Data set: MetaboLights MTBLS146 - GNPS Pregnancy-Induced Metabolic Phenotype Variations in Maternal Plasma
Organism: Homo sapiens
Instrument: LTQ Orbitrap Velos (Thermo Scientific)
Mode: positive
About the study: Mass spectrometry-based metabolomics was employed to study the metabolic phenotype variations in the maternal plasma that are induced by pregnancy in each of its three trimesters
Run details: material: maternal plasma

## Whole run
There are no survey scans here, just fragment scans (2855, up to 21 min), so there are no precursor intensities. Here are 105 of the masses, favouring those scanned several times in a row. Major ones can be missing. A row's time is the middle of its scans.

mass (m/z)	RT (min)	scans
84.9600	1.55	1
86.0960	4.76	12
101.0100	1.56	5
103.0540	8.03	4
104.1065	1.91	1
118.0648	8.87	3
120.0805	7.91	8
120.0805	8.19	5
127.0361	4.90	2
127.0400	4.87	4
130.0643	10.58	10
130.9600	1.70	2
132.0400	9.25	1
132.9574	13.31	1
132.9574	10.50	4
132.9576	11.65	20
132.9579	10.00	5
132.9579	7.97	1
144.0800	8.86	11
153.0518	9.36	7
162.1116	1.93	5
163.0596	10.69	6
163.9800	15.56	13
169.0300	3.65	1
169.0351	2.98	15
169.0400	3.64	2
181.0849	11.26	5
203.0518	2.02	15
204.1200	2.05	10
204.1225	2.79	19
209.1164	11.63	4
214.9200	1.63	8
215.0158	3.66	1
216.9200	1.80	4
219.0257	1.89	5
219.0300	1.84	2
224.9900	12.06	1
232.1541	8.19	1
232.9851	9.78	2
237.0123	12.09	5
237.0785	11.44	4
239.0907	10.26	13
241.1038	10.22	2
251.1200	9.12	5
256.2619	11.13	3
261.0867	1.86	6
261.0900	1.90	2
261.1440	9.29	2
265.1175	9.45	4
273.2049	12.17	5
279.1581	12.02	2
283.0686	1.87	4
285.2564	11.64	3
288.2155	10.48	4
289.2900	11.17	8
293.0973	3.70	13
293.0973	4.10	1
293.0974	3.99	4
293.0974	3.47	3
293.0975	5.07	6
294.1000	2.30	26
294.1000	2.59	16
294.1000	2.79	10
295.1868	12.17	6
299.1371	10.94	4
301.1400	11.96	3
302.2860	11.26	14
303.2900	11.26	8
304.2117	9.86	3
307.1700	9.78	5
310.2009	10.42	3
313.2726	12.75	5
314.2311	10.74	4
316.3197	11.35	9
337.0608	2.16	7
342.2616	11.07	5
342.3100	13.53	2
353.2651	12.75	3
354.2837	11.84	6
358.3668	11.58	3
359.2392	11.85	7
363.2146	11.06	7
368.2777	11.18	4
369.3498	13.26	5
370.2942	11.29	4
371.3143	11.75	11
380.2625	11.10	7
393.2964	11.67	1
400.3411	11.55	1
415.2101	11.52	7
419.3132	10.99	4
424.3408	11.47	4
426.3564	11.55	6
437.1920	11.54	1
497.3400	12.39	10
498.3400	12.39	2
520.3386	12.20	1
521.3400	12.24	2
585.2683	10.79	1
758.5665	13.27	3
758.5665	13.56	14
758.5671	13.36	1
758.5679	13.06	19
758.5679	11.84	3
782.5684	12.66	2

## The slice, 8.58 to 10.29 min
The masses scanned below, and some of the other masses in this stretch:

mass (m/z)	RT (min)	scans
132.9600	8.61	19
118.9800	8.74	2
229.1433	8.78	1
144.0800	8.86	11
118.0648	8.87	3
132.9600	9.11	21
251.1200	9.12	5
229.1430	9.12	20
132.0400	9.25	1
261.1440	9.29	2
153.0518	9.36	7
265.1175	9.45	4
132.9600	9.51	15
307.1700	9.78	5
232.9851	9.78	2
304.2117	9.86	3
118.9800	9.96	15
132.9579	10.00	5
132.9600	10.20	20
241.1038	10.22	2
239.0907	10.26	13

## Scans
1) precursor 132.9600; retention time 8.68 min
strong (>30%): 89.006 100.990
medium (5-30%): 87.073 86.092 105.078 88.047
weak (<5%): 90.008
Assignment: Reads as inorganic or metal-containing ion. This scan alone may not settle the call. Confidence 0.78.

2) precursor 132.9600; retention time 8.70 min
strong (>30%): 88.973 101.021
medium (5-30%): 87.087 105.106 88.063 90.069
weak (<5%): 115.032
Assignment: Reads as inorganic or metal-containing ion. This scan alone may not settle the call. Confidence 0.78.

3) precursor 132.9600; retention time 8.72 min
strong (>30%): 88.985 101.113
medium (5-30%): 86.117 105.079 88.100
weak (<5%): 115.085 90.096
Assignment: Reads as inorganic or metal-containing ion. This scan alone may not settle the call. Confidence 0.78.

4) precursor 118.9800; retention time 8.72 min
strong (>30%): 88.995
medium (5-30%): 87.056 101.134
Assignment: Reads as inorganic or metal-containing ion. This scan alone may not settle the call. Confidence 0.78.

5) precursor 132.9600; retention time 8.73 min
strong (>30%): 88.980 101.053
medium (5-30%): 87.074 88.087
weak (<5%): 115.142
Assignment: Reads as inorganic or metal-containing ion. This scan alone may not settle the call. Confidence 0.78.

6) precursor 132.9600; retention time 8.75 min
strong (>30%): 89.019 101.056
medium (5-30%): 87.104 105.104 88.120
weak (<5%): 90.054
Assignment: Reads as inorganic or metal-containing ion. This scan alone may not settle the call. Confidence 0.78.

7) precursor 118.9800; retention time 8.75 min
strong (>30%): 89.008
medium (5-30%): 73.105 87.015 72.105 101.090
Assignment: Reads as inorganic or metal-containing ion. This scan alone may not settle the call. Confidence 0.78.

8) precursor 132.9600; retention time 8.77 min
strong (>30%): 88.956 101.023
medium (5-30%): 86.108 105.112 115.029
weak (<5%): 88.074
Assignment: Reads as inorganic or metal-containing ion. This scan alone may not settle the call. Confidence 0.78.

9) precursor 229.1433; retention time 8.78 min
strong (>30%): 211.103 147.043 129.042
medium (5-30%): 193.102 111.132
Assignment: Best ion formula, uncertain: C12H21O4+. This scan alone may not settle the call. Much of the strong signal is not assigned to this ion.

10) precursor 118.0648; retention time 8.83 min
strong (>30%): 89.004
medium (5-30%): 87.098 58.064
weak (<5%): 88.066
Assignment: Best ion formula, uncertain: C8H8N+. This scan alone may not settle the call. Much of the strong signal is not assigned to this ion.

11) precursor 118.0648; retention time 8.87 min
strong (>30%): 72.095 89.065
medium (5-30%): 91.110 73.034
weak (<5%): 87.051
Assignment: Best ion formula, uncertain: C8H8N+. This scan alone may not settle the call. Much of the strong signal is not assigned to this ion.

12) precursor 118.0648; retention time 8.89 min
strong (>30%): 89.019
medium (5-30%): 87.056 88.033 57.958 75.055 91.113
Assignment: Best ion formula, uncertain: C8H8N+. This scan alone may not settle the call. Much of the strong signal is not assigned to this ion.

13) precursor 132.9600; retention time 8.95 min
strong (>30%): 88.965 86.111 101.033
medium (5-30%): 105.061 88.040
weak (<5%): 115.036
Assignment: Reads as inorganic or metal-containing ion. This scan alone may not settle the call. Confidence 0.78.

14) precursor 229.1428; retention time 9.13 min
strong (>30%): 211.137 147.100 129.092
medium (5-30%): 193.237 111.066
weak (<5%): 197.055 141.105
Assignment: The ion is C12H21O4+. This scan alone may not settle the call. Much of the strong signal is not assigned to this ion.

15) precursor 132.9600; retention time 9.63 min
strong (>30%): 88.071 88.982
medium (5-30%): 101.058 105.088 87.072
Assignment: Reads as inorganic or metal-containing ion. This scan alone may not settle the call. Confidence 0.78.

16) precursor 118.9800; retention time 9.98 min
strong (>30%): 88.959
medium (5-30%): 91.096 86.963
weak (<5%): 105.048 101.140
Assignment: Reads as inorganic or metal-containing ion. This scan alone may not settle the call. Confidence 0.78.

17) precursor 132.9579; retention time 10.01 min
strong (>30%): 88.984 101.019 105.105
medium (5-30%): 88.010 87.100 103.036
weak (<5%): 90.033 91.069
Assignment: Reads as inorganic or metal-containing ion. This scan alone may not settle the call. Confidence 0.69.

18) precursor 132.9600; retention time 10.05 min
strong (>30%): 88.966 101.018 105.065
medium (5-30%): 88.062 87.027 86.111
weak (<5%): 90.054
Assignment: Reads as inorganic or metal-containing ion. This scan alone may not settle the call. Confidence 0.78.

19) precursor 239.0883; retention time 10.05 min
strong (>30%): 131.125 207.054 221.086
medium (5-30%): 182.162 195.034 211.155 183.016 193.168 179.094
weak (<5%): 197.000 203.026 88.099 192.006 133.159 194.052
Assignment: Reads as siloxane background ion. This scan alone may not settle the call. Confidence 0.88.

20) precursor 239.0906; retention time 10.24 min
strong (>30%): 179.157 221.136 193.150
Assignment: Best ion formula, uncertain: C12H15O5+. This scan alone may not settle the call. Much of the strong signal is not assigned to this ion.

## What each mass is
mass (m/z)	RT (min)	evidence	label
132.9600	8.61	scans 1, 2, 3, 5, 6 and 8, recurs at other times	probably an inorganic or metal-containing ion (perhaps background, or a peak's tail)
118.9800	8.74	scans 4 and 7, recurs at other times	probably an inorganic or metal-containing ion (perhaps background, or a peak's tail)
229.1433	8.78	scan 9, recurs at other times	tentatively C12H21O4+ (the spectrum may be mixed) (perhaps background, or a peak's tail)
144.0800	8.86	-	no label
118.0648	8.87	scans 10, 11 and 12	tentatively C8H8N+ (the spectrum may be mixed)
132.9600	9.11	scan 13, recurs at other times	probably an inorganic or metal-containing ion (perhaps background, or a peak's tail)
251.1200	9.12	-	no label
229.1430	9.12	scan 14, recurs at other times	probably C12H21O4+ (the spectrum may be mixed) (perhaps background, or a peak's tail)
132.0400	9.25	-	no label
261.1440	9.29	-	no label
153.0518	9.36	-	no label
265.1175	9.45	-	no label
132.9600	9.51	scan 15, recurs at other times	probably an inorganic or metal-containing ion (perhaps background, or a peak's tail)
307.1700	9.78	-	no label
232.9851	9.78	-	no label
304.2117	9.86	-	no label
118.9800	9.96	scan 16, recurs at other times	probably an inorganic or metal-containing ion (perhaps background, or a peak's tail)
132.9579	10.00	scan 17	probably an inorganic or metal-containing ion
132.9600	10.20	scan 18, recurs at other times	probably an inorganic or metal-containing ion (perhaps background, or a peak's tail)
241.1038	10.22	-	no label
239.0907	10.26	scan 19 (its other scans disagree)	probably a siloxane background ion